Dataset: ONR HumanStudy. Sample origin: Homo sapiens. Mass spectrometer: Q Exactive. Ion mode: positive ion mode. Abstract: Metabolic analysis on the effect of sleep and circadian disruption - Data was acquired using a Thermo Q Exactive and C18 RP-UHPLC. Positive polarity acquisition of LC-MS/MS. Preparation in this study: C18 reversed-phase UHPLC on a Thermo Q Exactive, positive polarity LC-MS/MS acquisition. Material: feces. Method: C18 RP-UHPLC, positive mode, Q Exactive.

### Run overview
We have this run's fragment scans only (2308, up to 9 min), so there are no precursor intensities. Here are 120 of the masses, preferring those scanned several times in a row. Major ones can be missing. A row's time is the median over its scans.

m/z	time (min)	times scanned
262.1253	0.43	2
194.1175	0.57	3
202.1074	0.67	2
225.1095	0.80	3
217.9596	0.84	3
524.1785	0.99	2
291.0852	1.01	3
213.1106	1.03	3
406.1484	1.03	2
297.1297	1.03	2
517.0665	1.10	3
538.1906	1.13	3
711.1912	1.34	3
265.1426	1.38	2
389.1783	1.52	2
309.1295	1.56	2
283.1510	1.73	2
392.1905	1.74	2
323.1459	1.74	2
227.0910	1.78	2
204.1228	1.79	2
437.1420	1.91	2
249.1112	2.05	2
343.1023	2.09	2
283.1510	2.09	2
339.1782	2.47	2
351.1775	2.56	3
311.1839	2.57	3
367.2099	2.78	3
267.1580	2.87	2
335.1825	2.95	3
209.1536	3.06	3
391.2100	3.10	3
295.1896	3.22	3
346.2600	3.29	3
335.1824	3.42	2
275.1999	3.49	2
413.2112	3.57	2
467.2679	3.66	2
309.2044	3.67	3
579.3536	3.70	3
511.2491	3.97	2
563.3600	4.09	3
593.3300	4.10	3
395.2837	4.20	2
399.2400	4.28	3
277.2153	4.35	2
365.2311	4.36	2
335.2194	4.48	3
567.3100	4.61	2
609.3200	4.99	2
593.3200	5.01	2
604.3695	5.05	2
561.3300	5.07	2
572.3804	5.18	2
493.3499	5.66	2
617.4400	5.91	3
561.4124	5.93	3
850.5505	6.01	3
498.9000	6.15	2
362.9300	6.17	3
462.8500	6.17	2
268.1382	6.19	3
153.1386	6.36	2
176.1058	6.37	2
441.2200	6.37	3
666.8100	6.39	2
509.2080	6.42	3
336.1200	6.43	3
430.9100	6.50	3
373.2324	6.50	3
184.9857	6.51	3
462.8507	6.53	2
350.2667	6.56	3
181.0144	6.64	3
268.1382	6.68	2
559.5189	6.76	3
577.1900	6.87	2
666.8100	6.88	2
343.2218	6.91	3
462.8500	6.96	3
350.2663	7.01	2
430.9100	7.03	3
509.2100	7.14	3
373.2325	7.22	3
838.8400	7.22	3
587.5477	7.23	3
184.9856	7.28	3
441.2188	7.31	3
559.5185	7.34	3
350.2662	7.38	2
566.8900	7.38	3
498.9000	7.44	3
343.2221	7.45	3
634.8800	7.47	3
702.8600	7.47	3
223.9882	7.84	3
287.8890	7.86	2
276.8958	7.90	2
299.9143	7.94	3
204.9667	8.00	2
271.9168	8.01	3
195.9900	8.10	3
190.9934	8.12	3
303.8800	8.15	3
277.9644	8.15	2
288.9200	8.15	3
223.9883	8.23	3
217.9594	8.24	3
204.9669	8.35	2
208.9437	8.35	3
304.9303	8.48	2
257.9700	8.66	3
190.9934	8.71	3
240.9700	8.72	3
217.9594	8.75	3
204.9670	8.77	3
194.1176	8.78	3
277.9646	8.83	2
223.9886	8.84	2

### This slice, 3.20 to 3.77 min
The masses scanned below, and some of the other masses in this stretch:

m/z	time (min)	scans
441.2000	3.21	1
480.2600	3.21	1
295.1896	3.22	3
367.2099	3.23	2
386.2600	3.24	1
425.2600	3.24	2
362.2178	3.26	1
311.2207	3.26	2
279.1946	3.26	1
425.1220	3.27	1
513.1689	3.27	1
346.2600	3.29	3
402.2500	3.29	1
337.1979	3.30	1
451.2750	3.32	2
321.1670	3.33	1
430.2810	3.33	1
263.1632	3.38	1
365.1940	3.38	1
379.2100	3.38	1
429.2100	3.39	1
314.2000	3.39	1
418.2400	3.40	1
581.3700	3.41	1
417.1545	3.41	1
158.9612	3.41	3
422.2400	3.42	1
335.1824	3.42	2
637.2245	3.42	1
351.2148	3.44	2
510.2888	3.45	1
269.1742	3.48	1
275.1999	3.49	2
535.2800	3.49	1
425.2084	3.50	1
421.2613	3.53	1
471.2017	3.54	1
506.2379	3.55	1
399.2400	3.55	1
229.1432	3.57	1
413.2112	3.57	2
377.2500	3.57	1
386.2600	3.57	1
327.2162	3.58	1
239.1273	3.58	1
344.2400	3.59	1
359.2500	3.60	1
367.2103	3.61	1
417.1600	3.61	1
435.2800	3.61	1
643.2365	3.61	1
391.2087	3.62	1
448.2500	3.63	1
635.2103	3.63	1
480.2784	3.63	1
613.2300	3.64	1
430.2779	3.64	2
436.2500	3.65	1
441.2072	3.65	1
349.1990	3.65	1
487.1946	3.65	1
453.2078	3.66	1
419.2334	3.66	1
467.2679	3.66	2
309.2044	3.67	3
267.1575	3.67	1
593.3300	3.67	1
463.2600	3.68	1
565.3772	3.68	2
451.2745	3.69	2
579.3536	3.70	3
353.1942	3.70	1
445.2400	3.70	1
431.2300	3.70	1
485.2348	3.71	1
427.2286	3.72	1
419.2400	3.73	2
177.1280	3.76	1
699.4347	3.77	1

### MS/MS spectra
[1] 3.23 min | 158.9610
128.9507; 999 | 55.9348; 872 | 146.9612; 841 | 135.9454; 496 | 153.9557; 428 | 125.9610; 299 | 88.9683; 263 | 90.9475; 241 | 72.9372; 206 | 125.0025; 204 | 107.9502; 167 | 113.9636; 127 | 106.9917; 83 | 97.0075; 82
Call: Likely inorganic or metal-containing ion. (p = 0.80)

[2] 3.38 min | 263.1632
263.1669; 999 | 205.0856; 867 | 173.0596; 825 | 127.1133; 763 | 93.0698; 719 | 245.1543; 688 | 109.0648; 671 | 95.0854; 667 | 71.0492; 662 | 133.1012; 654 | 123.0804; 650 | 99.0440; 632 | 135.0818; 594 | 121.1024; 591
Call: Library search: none. No confident formula. By mass alone: 133.1012 C10H13+, 95.0854 C7H11+, 93.0698 C7H9+.

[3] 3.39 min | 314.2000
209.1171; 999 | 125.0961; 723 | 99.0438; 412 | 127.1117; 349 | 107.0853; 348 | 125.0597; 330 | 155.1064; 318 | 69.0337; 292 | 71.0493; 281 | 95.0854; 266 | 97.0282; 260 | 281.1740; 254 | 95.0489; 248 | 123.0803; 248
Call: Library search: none. No confident formula. By mass alone: 107.0853 C8H11+, 95.0854 C7H11+.

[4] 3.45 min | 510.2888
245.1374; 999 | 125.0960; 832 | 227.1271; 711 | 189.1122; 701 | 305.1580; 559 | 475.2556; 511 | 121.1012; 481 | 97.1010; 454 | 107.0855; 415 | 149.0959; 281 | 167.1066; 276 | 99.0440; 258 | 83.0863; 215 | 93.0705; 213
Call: Composition C23H44NO11+; not identified further. (p = 1.00).
Peaks: 475.2556: C23H39O10+ (loss of H2O + NH3); 305.1580: C14H25O7+; 245.1374: C12H21O5+; 227.1271: C12H19O4+; 189.1122: C9H17O4+; 167.1066: C10H15O2+; 149.0959: C10H13O+; 121.1012: C9H13+; 107.0855: C8H11+; 99.0440: C5H7O2+; 97.1010: C7H13+; 93.0705: C7H9+; 83.0863: C6H11+

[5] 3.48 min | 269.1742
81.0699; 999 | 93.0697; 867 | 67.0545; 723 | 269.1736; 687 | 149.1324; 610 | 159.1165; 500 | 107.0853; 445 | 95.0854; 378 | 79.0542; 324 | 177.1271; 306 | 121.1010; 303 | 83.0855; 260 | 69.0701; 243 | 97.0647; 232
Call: Composition C15H25O4+; not identified further. (p = 1.00).
Peaks: 269.1736: precursor; 177.1271: C12H17O+ (loss of C3H8O3); 159.1165: C12H15+; 149.1324: C11H17+; 121.1010: C9H13+; 107.0853: C8H11+; 97.0647: C6H9O+; 95.0854: C7H11+; 93.0697: C7H9+; 83.0855: C6H11+; 81.0699: C6H9+; 79.0542: C6H7+; 69.0701: C5H9+; 67.0545: C5H7+

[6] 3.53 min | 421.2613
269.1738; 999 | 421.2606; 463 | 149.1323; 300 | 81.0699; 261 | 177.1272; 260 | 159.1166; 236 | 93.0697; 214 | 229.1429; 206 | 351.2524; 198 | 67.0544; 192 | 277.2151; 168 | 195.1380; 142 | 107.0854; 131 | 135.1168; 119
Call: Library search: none. Ranked ion formulas (unconfirmed): C24H37O6+, score 0.15. By mass alone: 159.1166 C12H15+, 149.1323 C11H17+, 135.1168 C10H15+, 107.0854 C8H11+, 93.0697 C7H9+, 81.0699 C6H9+, 67.0544 C5H7+.

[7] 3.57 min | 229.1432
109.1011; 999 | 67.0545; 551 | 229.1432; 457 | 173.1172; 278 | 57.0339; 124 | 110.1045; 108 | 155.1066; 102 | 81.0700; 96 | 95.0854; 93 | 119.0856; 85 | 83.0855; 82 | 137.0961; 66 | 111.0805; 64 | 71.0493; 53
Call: Composition C12H21O4+; not identified further. (p = 1.00).
Peaks: 229.1432: precursor; 173.1172: C9H17O3+ (loss of C3H4O); 155.1066: C9H15O2+ (loss of C3H6O2); 137.0961: C9H13O+ (loss of C3H8O3); 119.0856: C9H11+; 111.0805: C7H11O+; 109.1011: C8H13+; 95.0854: C7H11+; 83.0855: C6H11+; 81.0700: C6H9+; 71.0493: C4H7O+; 67.0545: C5H7+; 57.0339: C3H5O+

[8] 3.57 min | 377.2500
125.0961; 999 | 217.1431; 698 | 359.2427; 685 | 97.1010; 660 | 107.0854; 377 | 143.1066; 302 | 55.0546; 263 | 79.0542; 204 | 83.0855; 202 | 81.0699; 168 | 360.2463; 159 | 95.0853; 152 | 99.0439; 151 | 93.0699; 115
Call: Best ion formula, uncertain: C19H37O7+.
Peaks: 359.2427: C19H35O6+ (loss of H2O); 217.1431: C11H21O4+; 143.1066: C8H15O2+; 107.0854: C8H11+; 99.0439: C5H7O2+; 97.1010: C7H13+; 95.0853: C7H11+; 93.0699: C7H9+; 83.0855: C6H11+; 81.0699: C6H9+; 79.0542: C6H7+; 55.0546: C4H7+

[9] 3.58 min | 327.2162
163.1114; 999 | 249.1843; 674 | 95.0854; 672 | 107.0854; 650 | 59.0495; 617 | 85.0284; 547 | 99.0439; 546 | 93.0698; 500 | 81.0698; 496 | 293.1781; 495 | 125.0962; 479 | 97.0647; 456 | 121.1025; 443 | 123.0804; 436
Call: Composition C18H31O5+; not identified further. (p = 0.99).
Peaks: 249.1843: C16H25O2+ (loss of C2H6O3); 163.1114: C11H15O+; 107.0854: C8H11+; 99.0439: C5H7O2+; 97.0647: C6H9O+; 95.0854: C7H11+; 93.0698: C7H9+; 85.0284: C4H5O2+; 81.0698: C6H9+; 59.0495: C3H7O+

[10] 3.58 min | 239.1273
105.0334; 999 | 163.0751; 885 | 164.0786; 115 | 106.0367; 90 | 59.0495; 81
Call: Ion C13H19O4+, likely [M+H]+ of C13H18O4; structure open. (p = 0.96). Likely class: Benzene and substituted derivatives.
Peaks: 163.0751: C10H11O2+ (loss of C3H8O2); 105.0334: C7H5O+; 59.0495: C3H7O+

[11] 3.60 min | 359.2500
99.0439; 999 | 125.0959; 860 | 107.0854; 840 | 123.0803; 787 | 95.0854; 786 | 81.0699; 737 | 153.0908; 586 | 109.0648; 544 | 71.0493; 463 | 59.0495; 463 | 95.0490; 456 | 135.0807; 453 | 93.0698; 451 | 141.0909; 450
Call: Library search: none. No confident formula. By mass alone: 107.0854 C8H11+, 95.0854 C7H11+, 93.0698 C7H9+, 81.0699 C6H9+, 59.0495 C3H7O+.

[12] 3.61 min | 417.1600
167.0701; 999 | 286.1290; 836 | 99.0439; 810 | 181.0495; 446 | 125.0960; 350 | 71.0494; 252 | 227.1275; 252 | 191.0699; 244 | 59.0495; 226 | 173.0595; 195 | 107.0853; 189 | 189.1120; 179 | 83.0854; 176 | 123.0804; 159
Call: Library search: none. No confident formula. By mass alone: 107.0853 C8H11+, 83.0854 C6H11+, 59.0495 C3H7O+.

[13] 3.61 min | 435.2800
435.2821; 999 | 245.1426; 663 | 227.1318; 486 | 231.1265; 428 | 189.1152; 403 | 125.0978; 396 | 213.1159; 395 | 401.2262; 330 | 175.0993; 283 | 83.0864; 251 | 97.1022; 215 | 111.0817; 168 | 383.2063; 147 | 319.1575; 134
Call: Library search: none. No confident formula. By mass alone: 97.1022 C7H13+, 83.0864 C6H11+.

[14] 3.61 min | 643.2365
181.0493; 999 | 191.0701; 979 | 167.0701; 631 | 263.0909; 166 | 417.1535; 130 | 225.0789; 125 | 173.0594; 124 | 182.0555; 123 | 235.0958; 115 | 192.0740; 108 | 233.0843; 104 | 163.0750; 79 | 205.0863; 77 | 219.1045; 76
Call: Neutral formula C33H38O13 ([M+H]+); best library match HDPP-syringaresinol, SMILES COc1cc(C(=O)C(CO)Oc2c(OC)cc(C3OCC4C(c5cc(OC)c(O)c(OC)c5)OCC34)cc2OC)cc(OC)c1O.
Peaks: 417.1535: C22H25O8+; 263.0909: C14H15O5+; 235.0958: C13H15O4+; 205.0863: C12H13O3+; 191.0701: C11H11O3+; 181.0493: C9H9O4+ (piece *C(=O)c1cc(OC)c(O)c(OC)c1); 173.0594: C11H9O2+; 167.0701: C9H11O3+; 163.0750: C10H11O2+

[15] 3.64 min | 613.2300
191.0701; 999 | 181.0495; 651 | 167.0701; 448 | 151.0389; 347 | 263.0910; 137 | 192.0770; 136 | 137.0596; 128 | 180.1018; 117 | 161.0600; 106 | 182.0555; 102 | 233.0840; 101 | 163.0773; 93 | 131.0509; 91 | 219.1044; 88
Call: Level 3: related to the [M+H]+ ion of HDPP-syringaresinol, COc1cc(C(=O)C(CO)Oc2c(OC)cc(C3OCC4C(c5cc(OC)c(O)c(OC)c5)OCC34)cc2OC)cc(OC)c1O, with -CH2O (-30.0106 Da). 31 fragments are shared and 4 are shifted. Likely C32H36O12, observed as [M+H]+. The link is tentative.
Peaks: 263.0910: C14H15O5+; 192.0770: C11H12O3+•; 191.0701: C11H11O3+; 181.0495: C9H9O4+; 167.0701: C9H11O3+; 161.0600: C10H9O2+; 151.0389: C8H7O3+; 137.0596: C8H9O2+

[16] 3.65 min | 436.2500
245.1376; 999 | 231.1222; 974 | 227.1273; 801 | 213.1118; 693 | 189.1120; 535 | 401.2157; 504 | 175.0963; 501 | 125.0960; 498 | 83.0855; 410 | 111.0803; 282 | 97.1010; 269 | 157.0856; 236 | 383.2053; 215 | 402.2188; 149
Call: Best ion formula, uncertain: C20H38NO9+.
Peaks: 401.2157: C20H33O8+ (loss of H2O + NH3); 383.2053: C20H31O7+ (loss of 2 H2O + NH3); 245.1376: C12H21O5+; 231.1222: C11H19O5+; 227.1273: C12H19O4+; 213.1118: C11H17O4+; 189.1120: C9H17O4+; 175.0963: C8H15O4+; 157.0856: C8H13O3+; 111.0803: C7H11O+; 97.1010: C7H13+; 83.0855: C6H11+

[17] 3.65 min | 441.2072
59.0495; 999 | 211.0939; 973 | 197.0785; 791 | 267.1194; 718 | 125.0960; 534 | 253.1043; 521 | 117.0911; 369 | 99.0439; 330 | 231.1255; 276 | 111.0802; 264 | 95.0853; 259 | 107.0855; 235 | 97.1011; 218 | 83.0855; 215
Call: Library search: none. No confident formula. By mass alone: 107.0855 C8H11+, 97.1011 C7H13+, 95.0853 C7H11+, 83.0855 C6H11+, 59.0495 C3H7O+.

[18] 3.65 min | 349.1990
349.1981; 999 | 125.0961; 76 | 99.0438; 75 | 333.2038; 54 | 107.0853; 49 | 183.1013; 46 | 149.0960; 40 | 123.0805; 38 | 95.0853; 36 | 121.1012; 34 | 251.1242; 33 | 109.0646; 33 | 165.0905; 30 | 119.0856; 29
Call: Best ion formula, uncertain: C20H29O5+. This ion alone may not settle the call. (p = 0.81).
Peaks: 349.1981: precursor; 183.1013: C10H15O3+; 165.0905: C10H13O2+; 149.0960: C10H13O+; 121.1012: C9H13+; 119.0856: C9H11+; 109.0646: C7H9O+; 107.0853: C8H11+; 99.0438: C5H7O2+; 95.0853: C7H11+

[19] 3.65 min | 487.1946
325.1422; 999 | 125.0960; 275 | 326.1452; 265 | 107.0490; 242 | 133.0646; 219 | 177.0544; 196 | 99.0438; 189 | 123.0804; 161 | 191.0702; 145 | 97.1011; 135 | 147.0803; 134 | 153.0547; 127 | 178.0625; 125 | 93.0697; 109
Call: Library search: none. No confident formula. Neutral losses: C6H10O5 to 325.1422. By mass alone: 97.1011 C7H13+, 93.0697 C7H9+.

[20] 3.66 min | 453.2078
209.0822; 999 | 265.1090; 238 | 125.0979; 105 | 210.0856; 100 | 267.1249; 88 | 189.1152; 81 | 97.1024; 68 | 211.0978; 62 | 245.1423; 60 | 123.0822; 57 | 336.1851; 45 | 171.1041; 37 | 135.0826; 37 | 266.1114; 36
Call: Best ion formula, uncertain: C21H34NaO9+.
Peaks: 211.0978: C11H15O4+; 209.0822: C11H13O4+

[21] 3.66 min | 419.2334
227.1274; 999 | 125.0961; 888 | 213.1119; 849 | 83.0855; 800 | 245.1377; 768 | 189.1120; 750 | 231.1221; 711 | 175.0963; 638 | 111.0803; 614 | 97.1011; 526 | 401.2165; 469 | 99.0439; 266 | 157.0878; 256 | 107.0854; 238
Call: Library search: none. No confident formula. By mass alone: 107.0854 C8H11+, 97.1011 C7H13+, 83.0855 C6H11+.

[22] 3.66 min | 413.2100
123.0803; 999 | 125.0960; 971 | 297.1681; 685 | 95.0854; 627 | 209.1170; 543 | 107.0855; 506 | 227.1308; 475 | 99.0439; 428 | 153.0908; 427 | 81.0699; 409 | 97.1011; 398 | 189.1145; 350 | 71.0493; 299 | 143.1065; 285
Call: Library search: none. Ranked ion formulas (unconfirmed): C20H33N2O5S+, score 0.19. By mass alone: 107.0855 C8H11+, 97.1011 C7H13+, 95.0854 C7H11+, 81.0699 C6H9+.

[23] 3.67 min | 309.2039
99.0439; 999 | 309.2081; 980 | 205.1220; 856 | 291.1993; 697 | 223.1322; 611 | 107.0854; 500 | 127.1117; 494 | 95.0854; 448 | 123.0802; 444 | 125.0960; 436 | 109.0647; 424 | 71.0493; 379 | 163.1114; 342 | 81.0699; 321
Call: Composition C18H29O4+; not identified further. (p = 0.99).
Peaks: 309.2081: precursor; 223.1322: C13H19O3+ (loss of C5H10O); 205.1220: C13H17O2+; 163.1114: C11H15O+; 127.1117: C8H15O+; 109.0647: C7H9O+; 107.0854: C8H11+; 99.0439: C5H7O2+; 95.0854: C7H11+; 81.0699: C6H9+; 71.0493: C4H7O+

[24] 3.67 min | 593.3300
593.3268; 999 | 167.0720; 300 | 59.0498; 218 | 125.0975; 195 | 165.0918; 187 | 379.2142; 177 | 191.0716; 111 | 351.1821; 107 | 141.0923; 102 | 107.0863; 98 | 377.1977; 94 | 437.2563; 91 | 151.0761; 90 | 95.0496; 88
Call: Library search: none. No confident formula. By mass alone: 107.0863 C8H11+, 95.0496 C6H7O+, 59.0498 C3H7O+.

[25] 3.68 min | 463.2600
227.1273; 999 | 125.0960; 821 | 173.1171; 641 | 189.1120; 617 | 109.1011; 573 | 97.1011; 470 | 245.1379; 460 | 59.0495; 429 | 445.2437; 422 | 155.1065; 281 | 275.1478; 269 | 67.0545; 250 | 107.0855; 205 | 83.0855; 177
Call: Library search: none. No confident formula. By mass alone: 109.1011 C8H13+, 107.0855 C8H11+, 97.1011 C7H13+, 83.0855 C6H11+, 67.0545 C5H7+, 59.0495 C3H7O+.

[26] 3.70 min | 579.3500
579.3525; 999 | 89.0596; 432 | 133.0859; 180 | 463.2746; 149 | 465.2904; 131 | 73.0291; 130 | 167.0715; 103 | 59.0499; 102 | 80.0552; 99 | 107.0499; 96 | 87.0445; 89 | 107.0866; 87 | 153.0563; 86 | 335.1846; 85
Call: Best ion formula, uncertain: C30H52NaO9+. This ion alone may not settle the call. (p = 0.72).
Peaks: 579.3525: precursor; 133.0859: C6H13O3+; 107.0499: C7H7O+; 89.0596: C4H9O2+; 87.0445: C4H7O2+; 73.0291: C3H5O2+; 59.0499: C3H7O+

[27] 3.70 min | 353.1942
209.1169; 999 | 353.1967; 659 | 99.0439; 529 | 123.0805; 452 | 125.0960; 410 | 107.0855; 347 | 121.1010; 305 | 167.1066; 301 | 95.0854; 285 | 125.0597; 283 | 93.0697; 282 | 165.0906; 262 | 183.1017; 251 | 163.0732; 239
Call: Ion C19H29O6+, likely [M+H]+ of C19H28O6; structure open. (p = 0.77).
Peaks: 353.1967: precursor; 209.1169: C12H17O3+; 183.1017: C10H15O3+; 167.1066: C10H15O2+; 165.0906: C10H13O2+; 125.0597: C7H9O2+; 121.1010: C9H13+; 107.0855: C8H11+; 99.0439: C5H7O2+; 95.0854: C7H11+; 93.0697: C7H9+

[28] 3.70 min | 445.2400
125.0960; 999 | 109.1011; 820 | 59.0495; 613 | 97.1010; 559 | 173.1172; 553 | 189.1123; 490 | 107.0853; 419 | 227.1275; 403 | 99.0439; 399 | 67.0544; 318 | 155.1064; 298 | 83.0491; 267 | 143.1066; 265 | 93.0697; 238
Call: Best ion formula, uncertain: C22H37O9+. This scan alone may not settle the call. (p = 0.71).
Peaks: 227.1275: C12H19O4+; 189.1123: C9H17O4+; 173.1172: C9H17O3+; 155.1064: C9H15O2+; 143.1066: C8H15O2+; 109.1011: C8H13+; 107.0853: C8H11+; 99.0439: C5H7O2+; 97.1010: C7H13+; 93.0697: C7H9+; 83.0491: C5H7O+; 67.0544: C5H7+; 59.0495: C3H7O+

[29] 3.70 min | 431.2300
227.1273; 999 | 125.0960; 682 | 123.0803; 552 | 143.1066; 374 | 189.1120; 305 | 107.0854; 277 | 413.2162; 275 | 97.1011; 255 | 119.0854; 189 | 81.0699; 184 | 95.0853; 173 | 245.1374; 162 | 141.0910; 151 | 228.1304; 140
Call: Best ion formula, uncertain: C21H35O9+.
Peaks: 413.2162: C21H33O8+ (loss of H2O); 245.1374: C12H21O5+; 227.1273: C12H19O4+; 189.1120: C9H17O4+; 143.1066: C8H15O2+; 141.0910: C8H13O2+; 119.0854: C9H11+; 107.0854: C8H11+; 97.1011: C7H13+; 95.0853: C7H11+; 81.0699: C6H9+

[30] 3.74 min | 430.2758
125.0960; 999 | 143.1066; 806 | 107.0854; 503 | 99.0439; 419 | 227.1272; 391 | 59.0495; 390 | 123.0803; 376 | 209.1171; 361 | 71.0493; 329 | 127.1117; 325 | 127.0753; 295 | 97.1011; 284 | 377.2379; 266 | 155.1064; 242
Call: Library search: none. No confident formula. By mass alone: 107.0854 C8H11+, 97.1011 C7H13+, 59.0495 C3H7O+.

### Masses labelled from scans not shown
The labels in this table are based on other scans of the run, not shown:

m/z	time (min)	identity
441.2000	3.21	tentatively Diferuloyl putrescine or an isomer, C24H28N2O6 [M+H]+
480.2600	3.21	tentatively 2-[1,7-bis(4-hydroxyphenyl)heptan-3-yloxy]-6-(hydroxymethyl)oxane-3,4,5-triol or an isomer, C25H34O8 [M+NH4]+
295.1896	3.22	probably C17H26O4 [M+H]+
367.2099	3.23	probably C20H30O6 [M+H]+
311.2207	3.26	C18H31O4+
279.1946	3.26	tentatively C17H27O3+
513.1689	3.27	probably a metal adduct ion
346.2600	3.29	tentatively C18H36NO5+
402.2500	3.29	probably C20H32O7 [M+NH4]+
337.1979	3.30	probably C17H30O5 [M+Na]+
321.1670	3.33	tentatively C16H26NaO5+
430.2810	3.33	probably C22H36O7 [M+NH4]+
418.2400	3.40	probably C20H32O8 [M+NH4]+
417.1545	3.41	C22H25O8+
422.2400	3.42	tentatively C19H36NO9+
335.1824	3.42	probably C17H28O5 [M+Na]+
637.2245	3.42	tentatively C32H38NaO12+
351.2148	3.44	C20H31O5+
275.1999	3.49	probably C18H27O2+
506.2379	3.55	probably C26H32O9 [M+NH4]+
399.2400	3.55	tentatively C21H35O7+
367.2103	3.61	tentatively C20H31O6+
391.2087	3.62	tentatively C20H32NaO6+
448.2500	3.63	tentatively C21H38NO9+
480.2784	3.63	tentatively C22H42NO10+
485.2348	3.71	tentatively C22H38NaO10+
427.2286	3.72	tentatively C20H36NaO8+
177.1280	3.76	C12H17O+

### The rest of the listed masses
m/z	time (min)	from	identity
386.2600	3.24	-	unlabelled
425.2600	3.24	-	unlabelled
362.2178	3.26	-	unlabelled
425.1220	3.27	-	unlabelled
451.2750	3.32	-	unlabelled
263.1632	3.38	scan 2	unlabelled
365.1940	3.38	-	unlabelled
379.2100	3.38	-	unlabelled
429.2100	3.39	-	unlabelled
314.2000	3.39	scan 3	unlabelled
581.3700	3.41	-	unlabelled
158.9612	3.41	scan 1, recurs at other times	probably an inorganic or metal-containing ion (perhaps background, or a peak's tail)
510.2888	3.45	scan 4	C23H44NO11+
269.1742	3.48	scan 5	C15H25O4+
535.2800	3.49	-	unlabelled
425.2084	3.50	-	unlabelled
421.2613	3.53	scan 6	unlabelled
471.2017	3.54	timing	probably [M+H-H2O]+ of the molecule that gives 506.2379 (C26H32O9)
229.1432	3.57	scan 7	C12H21O4+
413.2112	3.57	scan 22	unlabelled
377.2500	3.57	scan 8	tentatively C19H37O7+
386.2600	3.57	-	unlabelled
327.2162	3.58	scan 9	C18H31O5+
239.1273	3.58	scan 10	probably C13H18O4 [M+H]+
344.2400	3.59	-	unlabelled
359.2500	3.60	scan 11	unlabelled
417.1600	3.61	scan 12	unlabelled
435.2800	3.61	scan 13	unlabelled
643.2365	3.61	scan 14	putatively HDPP-syringaresinol, C33H38O13 [M+H]+
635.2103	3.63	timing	probably [M+Na]+ of the molecule that gives 613.2300 (C32H36O12)
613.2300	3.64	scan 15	probably C32H36O12 [M+H]+
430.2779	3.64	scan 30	unlabelled
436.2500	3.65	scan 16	tentatively C20H38NO9+
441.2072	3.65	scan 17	unlabelled
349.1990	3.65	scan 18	tentatively C20H29O5+
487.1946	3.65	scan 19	unlabelled
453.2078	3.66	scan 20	tentatively C21H34NaO9+
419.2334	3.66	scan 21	unlabelled
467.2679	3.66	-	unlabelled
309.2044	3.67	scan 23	C18H29O4+
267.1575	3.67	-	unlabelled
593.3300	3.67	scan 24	unlabelled
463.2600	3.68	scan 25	unlabelled
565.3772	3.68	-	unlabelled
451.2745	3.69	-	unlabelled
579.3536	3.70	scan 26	tentatively C30H52NaO9+
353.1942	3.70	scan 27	probably C19H28O6 [M+H]+
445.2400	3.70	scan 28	tentatively C22H37O9+
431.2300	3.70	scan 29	tentatively C21H35O9+
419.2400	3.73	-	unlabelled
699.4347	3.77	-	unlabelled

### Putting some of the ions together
- At 3.55 min, 2 masses probably come from one molecule, C26H32O9: 506.2379 [M+NH4]+ and 471.2017 [M+H-H2O]+.
- At 3.64 min, 2 masses probably come from one molecule, C32H36O12: 613.2300 [M+H]+ and 635.2103 [M+Na]+.